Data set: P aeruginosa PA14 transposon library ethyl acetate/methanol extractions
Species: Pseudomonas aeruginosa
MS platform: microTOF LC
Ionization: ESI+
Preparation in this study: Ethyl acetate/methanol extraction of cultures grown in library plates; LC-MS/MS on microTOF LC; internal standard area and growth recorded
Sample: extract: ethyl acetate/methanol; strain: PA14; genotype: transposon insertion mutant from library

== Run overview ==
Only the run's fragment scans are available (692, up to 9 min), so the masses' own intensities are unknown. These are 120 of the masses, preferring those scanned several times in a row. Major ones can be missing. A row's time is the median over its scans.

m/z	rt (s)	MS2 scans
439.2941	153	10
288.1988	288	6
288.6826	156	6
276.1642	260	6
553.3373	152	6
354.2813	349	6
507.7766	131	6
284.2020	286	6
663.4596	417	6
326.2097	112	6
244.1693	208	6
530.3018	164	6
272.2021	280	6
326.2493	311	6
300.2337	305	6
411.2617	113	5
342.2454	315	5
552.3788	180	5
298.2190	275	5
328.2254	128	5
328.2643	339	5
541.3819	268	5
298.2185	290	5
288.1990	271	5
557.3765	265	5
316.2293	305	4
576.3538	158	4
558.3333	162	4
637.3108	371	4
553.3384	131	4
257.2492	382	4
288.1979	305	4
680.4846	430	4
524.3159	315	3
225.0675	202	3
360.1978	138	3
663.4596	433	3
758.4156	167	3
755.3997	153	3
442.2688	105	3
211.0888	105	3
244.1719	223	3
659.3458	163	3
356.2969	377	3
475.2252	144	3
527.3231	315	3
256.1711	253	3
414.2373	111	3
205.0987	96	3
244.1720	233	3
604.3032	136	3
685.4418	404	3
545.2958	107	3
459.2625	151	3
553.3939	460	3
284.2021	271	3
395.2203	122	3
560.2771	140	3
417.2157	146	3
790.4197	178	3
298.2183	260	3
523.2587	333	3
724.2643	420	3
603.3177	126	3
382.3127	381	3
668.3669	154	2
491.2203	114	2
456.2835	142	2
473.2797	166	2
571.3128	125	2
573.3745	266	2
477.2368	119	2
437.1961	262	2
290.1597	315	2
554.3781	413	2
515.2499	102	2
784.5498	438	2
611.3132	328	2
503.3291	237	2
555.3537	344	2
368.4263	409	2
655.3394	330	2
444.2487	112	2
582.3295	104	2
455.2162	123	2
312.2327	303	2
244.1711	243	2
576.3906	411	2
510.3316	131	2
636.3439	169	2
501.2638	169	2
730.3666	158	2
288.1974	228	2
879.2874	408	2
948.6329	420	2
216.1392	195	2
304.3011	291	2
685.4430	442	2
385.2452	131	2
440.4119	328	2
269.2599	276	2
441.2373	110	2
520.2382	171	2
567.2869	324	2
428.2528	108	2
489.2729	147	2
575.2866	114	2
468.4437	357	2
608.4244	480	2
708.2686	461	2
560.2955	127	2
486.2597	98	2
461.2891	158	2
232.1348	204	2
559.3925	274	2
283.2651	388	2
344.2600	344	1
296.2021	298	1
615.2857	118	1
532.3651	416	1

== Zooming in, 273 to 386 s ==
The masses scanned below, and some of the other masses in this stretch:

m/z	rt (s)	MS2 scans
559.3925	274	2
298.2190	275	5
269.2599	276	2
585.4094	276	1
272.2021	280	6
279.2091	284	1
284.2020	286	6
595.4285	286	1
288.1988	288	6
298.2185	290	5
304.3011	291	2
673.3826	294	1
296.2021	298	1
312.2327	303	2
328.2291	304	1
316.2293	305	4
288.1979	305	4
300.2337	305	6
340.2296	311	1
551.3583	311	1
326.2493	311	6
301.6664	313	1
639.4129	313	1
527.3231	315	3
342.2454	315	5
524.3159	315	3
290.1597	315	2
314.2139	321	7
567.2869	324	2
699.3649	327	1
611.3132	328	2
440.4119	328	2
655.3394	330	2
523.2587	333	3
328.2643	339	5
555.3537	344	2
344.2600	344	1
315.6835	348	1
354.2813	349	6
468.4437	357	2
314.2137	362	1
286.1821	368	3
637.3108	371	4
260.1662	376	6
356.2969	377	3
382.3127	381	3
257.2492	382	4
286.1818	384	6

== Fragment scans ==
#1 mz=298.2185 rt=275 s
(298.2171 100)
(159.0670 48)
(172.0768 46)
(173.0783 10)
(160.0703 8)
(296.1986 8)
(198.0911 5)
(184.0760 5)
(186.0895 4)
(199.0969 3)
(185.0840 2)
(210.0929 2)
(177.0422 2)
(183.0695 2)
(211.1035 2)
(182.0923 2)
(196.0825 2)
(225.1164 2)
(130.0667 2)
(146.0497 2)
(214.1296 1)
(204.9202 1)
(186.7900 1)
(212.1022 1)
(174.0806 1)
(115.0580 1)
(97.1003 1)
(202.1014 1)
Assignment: Tentatively CCCCCCCCC=CCc1cc(=O)c2ccccc2[nH]1 or a related isomer (C20H27NO, [M+H]+). Estimated probability 0.51. Likely class: Quinolines and derivatives.

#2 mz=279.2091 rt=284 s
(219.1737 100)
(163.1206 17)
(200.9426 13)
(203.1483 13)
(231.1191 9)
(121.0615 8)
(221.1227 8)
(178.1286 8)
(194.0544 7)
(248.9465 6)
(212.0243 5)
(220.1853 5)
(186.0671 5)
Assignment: Ion C16H27N2O2+, likely [M+H]+ of C16H26N2O2; structure open. This scan alone may not settle the call. Estimated probability 0.72.
Possible structures for C16H26N2O2 [M+H]+ (probability):
  CN(Cc1cc(C(C)(C)C)c(O)c(C(C)(C)C)c1)N=O (in silico): 0.10
  (3,5-ditert-butyl-4-hydroxyphenyl)methylurea, CC(C)(C)c1cc(CNC(N)=O)cc(C(C)(C)C)c1O: 0.08
  none of these: 0.82

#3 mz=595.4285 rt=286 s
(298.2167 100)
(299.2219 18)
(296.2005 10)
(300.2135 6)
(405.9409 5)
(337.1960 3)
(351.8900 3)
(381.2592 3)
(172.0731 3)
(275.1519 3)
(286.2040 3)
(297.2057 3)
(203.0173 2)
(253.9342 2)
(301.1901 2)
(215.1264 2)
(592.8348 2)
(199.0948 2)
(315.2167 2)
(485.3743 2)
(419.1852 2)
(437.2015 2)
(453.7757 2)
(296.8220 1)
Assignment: Tentative composition C40H55N2O2+. Estimated probability 0.81. Likely class: Quinolines and derivatives.

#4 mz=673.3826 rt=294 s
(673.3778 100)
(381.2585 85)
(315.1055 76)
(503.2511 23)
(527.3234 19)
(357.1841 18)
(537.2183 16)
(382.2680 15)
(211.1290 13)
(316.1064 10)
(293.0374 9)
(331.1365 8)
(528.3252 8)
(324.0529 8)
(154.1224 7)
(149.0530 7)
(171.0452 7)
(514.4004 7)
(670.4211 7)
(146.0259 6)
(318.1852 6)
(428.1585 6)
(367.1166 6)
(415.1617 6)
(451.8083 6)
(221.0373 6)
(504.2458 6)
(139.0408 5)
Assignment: Mass differences fit C6H10O4 to 527.3234. Tentative composition C32H58NaO13+. Estimated probability 0.56.
Possible structures for C32H58O13 [M+Na]+ (probability):
  Rha-Rha-C10-C10, CCCCCCCC(CC(=O)O)OC(=O)CC(CCCCCCC)OC1OC(C)C(O)C(O)C1OC1OC(C)C(O)C(O)C1O: 0.38
  none of these: 0.62

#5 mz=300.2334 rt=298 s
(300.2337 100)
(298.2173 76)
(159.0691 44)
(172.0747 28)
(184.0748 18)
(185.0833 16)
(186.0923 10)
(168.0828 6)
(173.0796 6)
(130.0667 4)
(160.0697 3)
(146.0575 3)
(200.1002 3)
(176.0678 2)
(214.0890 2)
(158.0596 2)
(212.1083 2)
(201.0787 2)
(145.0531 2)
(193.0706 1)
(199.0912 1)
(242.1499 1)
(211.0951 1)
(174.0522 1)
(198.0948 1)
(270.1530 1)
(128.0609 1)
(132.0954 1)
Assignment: Ion formula C20H30NO+; adduct and structure open.

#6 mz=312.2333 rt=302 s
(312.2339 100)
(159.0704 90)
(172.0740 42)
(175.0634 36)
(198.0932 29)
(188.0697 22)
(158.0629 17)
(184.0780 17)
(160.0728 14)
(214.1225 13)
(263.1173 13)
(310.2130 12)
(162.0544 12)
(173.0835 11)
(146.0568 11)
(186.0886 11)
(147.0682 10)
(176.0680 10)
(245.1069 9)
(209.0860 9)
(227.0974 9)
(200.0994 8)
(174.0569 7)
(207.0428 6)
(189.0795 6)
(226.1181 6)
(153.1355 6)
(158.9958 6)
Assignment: Ion formula C21H30NO+; adduct and structure open. This scan alone may not settle the call. Some main peaks are unassigned, so the spectrum may be mixed.

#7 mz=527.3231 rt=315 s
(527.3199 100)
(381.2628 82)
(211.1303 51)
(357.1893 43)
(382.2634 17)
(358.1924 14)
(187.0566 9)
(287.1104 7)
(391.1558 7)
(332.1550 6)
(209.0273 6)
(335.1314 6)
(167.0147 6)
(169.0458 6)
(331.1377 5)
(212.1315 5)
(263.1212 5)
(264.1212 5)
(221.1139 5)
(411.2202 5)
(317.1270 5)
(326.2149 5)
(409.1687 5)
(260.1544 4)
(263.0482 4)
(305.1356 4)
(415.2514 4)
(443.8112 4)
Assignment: Mass differences fit C6H10O4 to 381.2628. Tentatively Rha-C10-C10, CCCCCCCC(CC(=O)O)OC(=O)CC(CCCCCCC)OC1OC(C)C(O)C(O)C1O or a related isomer (C26H48O9, [M+Na]+). Estimated probability 0.70. Likely class: Fatty Acyls.

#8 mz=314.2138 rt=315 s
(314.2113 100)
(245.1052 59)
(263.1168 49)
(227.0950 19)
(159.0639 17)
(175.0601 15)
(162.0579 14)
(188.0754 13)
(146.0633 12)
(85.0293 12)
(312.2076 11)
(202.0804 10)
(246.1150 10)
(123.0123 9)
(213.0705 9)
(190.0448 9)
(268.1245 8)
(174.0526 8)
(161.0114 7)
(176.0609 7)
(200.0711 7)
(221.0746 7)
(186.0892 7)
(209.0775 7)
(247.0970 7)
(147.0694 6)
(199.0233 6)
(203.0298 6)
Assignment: Tentative composition C20H28NO2+. This scan alone may not settle the call. Some main peaks are unassigned, so the spectrum may be mixed.

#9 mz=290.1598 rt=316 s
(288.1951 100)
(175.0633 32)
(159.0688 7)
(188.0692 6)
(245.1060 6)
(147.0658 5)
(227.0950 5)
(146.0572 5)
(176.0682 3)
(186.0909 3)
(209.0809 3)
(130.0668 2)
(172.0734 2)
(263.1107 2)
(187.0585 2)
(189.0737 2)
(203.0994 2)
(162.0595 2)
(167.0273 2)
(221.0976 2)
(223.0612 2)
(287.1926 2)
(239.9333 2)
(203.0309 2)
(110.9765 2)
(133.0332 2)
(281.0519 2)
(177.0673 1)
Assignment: Reads as calcium adduct ion (CaC13H29NOCl+). Estimated probability 0.60.

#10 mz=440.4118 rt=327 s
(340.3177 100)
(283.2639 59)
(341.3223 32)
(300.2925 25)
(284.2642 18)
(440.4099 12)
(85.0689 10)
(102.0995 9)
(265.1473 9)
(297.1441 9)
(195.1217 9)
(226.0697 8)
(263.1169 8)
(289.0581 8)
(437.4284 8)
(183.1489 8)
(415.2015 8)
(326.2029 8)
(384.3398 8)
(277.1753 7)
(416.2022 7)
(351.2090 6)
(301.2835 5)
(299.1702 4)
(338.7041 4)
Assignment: Ion C27H54NO3+, likely [M+H]+ of C27H53NO3; structure open. This scan alone may not settle the call. Estimated probability 0.72.
Possible structures for C27H53NO3 [M+H]+ (probability):
  CCCCCCCCCCCCCCCC(=O)OCCN1C(C)(C)CC(O)CC1(C)C (in silico): 0.12
  none of these: 0.88

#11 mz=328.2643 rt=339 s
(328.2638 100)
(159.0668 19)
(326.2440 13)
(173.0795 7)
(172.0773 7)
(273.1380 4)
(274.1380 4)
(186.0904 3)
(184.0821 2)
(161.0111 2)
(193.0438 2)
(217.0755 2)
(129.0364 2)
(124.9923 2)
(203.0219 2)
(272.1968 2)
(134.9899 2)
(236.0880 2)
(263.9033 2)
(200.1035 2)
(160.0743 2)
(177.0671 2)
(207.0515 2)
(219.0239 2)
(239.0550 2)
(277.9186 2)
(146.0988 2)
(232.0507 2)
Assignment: Tentative composition C22H34NO+.

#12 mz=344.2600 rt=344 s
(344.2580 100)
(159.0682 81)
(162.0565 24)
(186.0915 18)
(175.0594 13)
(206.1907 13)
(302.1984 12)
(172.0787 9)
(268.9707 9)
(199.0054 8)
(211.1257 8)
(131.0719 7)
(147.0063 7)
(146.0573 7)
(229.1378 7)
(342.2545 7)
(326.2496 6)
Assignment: Tentative composition C22H34NO2+. Estimated probability 0.61.

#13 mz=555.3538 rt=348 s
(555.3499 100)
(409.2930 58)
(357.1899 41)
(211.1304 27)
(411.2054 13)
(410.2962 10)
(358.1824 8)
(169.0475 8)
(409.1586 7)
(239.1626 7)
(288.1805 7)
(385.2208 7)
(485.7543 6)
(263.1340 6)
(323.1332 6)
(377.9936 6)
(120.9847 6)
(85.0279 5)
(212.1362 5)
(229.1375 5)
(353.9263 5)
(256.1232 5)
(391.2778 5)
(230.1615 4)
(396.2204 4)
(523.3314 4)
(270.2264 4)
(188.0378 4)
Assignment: Mass differences fit C6H10O4 to 409.2930. Ion C28H52NaO9+, likely [M+Na]+ of C28H52O9; structure open. This scan alone may not settle the call. Estimated probability 0.72.
Possible structures for C28H52O9 [M+Na]+ (probability):
  CCCCCCCCCC(CC(=O)O)OC(=O)CC(CCCCCCC)OC1OC(C)C(O)C(O)C1O: 0.30
  CCCCCCCCCC(CC(=O)OC(CCCCCCC)CC(=O)O)OC1OC(C)C(O)C(O)C1O: 0.10
  none of these: 0.60

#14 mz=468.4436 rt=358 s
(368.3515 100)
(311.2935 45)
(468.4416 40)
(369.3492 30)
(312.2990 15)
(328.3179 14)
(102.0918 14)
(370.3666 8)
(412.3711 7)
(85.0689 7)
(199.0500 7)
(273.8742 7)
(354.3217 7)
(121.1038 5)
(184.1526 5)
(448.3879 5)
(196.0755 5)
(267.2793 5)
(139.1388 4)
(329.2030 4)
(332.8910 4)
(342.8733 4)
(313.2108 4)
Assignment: Tentatively CCCCCCCCCCCCCCCCCC(=O)OCCN1C(C)(C)CC(O)CC1(C)C or a related isomer (C29H57NO3, [M+H]+). Estimated probability 0.59.

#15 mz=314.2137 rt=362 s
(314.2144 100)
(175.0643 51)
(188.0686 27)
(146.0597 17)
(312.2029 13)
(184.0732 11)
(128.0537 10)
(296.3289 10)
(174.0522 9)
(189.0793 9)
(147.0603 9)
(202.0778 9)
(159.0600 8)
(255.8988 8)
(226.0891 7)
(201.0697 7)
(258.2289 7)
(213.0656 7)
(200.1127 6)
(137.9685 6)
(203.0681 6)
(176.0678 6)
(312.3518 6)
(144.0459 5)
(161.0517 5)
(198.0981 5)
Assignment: Tentative composition C20H28NO2+.

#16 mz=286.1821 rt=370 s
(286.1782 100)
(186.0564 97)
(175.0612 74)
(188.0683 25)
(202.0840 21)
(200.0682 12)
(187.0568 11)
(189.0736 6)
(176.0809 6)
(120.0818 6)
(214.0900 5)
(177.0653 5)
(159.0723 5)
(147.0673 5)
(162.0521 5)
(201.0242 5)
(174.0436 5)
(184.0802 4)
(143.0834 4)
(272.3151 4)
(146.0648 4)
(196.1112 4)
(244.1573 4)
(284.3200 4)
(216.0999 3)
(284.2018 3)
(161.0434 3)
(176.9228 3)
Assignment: Reads as calcium adduct ion (CaC15H29NNa+). Estimated probability 0.79.

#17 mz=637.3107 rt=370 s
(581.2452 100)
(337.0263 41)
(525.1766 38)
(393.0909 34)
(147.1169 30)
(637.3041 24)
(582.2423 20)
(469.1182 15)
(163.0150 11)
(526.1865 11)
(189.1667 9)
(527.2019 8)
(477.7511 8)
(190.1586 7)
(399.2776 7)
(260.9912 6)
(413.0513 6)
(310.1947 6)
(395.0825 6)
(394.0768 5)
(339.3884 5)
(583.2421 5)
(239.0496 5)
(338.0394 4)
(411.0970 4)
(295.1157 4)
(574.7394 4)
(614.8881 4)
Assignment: Mass differences fit C4H8 to 581.2452. Tentative composition C33H51O8P2+. Estimated probability 0.58.
Possible structures for C33H50O8P2 [M+H]+ (probability):
  CC(C)(C)c1ccc(OP2(=O)OCC3(CO2)COP(=O)(Oc2ccc(C(C)(C)C)cc2C(C)(C)C)OC3)c(C(C)(C)C)c1: 0.47
  none of these: 0.53

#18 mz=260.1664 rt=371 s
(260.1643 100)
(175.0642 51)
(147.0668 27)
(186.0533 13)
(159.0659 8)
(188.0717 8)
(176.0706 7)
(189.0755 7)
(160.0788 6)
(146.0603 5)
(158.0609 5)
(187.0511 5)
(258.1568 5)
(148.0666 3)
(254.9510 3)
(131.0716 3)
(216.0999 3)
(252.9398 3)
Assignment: [M+H]+ of C16H21NO2; best candidate, uncertain: 2-heptyl-3-hydroxy-4(1H)-Quinolone, CCCCCCCc1nc2ccccc2c(O)c1O. Estimated probability 0.53.
Possible structures for C16H21NO2 [M+H]+ (probability):
  2-heptyl-3-hydroxy-4(1H)-Quinolone, CCCCCCCc1nc2ccccc2c(O)c1O: 0.53
  none of these: 0.47

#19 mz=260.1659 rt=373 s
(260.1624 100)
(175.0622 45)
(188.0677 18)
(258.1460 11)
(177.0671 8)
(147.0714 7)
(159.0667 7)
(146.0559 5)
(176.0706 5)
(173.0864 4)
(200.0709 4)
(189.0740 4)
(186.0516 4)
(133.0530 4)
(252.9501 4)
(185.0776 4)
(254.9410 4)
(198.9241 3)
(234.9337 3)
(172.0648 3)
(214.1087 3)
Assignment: Ion C16H22NO2+, likely [M+H]+ of C16H21NO2; structure open. This scan alone may not settle the call. Estimated probability 0.85.
Possible structures for C16H21NO2 [M+H]+ (probability):
  2-heptyl-3-hydroxy-4(1H)-Quinolone, CCCCCCCc1nc2ccccc2c(O)c1O: 0.29
  none of these: 0.71

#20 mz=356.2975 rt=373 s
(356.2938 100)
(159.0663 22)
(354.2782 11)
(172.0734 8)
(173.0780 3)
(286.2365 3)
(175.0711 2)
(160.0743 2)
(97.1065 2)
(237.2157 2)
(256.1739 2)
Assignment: Tentative composition C24H38NO+. This scan alone may not settle the call.

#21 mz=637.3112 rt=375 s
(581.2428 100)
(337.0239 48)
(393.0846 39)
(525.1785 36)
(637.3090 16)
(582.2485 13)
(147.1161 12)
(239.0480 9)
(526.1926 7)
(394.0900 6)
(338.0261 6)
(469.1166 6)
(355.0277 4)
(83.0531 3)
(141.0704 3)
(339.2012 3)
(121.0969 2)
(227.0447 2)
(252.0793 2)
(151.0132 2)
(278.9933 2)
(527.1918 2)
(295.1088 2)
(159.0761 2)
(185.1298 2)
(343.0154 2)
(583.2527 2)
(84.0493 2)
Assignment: Mass differences fit C4H8 to 581.2428. [M+H]+ of C33H50O8P2; best candidate, uncertain: CC(C)(C)c1ccc(OP2(=O)OCC3(CO2)COP(=O)(Oc2ccc(C(C)(C)C)cc2C(C)(C)C)OC3)c(C(C)(C)C)c1. This scan alone may not settle the call. Estimated probability 0.57.
Possible structures for C33H50O8P2 [M+H]+ (probability):
  CC(C)(C)c1ccc(OP2(=O)OCC3(CO2)COP(=O)(Oc2ccc(C(C)(C)C)cc2C(C)(C)C)OC3)c(C(C)(C)C)c1: 0.57
  none of these: 0.43

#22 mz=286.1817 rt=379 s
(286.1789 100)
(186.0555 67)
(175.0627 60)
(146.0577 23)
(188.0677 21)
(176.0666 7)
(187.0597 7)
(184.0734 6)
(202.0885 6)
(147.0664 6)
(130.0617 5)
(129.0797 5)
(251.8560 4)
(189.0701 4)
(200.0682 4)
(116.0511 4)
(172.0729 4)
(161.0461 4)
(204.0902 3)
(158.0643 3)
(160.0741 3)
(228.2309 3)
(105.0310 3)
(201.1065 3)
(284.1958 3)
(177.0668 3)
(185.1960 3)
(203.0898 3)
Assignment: Reads as calcium adduct ion (CaC15H29NNa+). Estimated probability 0.79.

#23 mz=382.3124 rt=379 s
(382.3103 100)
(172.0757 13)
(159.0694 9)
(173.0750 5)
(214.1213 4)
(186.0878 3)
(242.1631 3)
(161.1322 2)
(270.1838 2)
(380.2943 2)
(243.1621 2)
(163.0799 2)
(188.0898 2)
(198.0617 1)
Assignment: Ion C26H40NO+, likely [M+H]+ of C26H39NO; structure open. Estimated probability 0.93. Likely class: Quinolines and derivatives. This scan alone may not settle the call.
Possible structures for C26H39NO [M+H]+ (probability):
  CCCCCCC=CCCCCCCCCCc1cc(=O)c2ccccc2[nH]1 (in silico): 0.11
  none of these: 0.89

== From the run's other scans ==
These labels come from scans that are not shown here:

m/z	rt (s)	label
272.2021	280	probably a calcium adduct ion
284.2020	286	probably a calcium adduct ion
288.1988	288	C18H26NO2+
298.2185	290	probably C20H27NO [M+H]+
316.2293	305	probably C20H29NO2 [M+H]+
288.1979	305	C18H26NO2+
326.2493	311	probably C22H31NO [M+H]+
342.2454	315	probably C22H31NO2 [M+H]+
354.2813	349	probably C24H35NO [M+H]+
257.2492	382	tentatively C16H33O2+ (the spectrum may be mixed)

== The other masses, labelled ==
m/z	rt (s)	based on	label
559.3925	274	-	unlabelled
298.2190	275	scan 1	tentatively CCCCCCCCC=CCc1cc(=O)c2ccccc2[nH]1 or an isomer, C20H27NO [M+H]+
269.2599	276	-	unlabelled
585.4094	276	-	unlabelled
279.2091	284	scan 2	probably C16H26N2O2 [M+H]+
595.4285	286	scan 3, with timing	probably [2M+H]+ of the molecule that gives 298.2185 (C20H27NO)
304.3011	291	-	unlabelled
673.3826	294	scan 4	tentatively C32H58NaO13+
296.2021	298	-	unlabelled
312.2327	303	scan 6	probably C21H30NO+ (the spectrum may be mixed)
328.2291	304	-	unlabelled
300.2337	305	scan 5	probably C20H30NO+
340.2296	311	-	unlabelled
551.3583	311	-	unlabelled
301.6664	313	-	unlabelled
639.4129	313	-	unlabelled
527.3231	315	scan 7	tentatively Rha-C10-C10 or an isomer, C26H48O9 [M+Na]+
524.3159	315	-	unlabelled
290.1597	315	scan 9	probably a calcium adduct ion
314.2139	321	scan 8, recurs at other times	tentatively C20H28NO2+ (the spectrum may be mixed) (perhaps background, or a peak's tail)
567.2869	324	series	likely a PEG-type polymer or detergent, one of a series with steps of C2H4O
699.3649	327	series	likely a PEG-type polymer or detergent, one of a series with steps of C2H4O
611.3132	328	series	likely a PEG-type polymer or detergent, one of a series with steps of C2H4O
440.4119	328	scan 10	probably C27H53NO3 [M+H]+
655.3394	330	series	likely a PEG-type polymer or detergent, one of a series with steps of C2H4O
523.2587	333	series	likely a PEG-type polymer or detergent, one of a series with steps of C2H4O
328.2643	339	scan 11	tentatively C22H34NO+
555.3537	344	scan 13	probably C28H52O9 [M+Na]+
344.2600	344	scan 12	tentatively C22H34NO2+
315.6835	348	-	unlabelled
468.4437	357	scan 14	tentatively CCCCCCCCCCCCCCCCCC(=O)OCCN1C(C)(C)CC(O)CC1(C)C or an isomer, C29H57NO3 [M+H]+, usually a lab contaminant
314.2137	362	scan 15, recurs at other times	tentatively C20H28NO2+ (perhaps background, or a peak's tail)
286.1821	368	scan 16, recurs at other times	probably a calcium adduct ion (perhaps background, or a peak's tail)
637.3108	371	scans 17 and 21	tentatively CC(C)(C)c1ccc(OP2(=O)OCC3(CO2)COP(=O)(Oc2ccc(C(C)(C)C)cc2C(C)(C)C)OC3)c(C(C)(C)C)c1, C33H50O8P2 [M+H]+, usually a lab contaminant
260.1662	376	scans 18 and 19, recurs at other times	tentatively 2-heptyl-3-hydroxy-4(1H)-Quinolone, C16H21NO2 [M+H]+ (perhaps background, or a peak's tail)
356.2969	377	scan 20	tentatively C24H38NO+
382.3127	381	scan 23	probably C26H39NO [M+H]+
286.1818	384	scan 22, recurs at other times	probably a calcium adduct ion (perhaps background, or a peak's tail)

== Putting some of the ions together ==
- At 290 s, 2 masses probably come from one molecule, C20H27NO: 298.2185 [M+H]+ and 595.4285 [2M+H]+.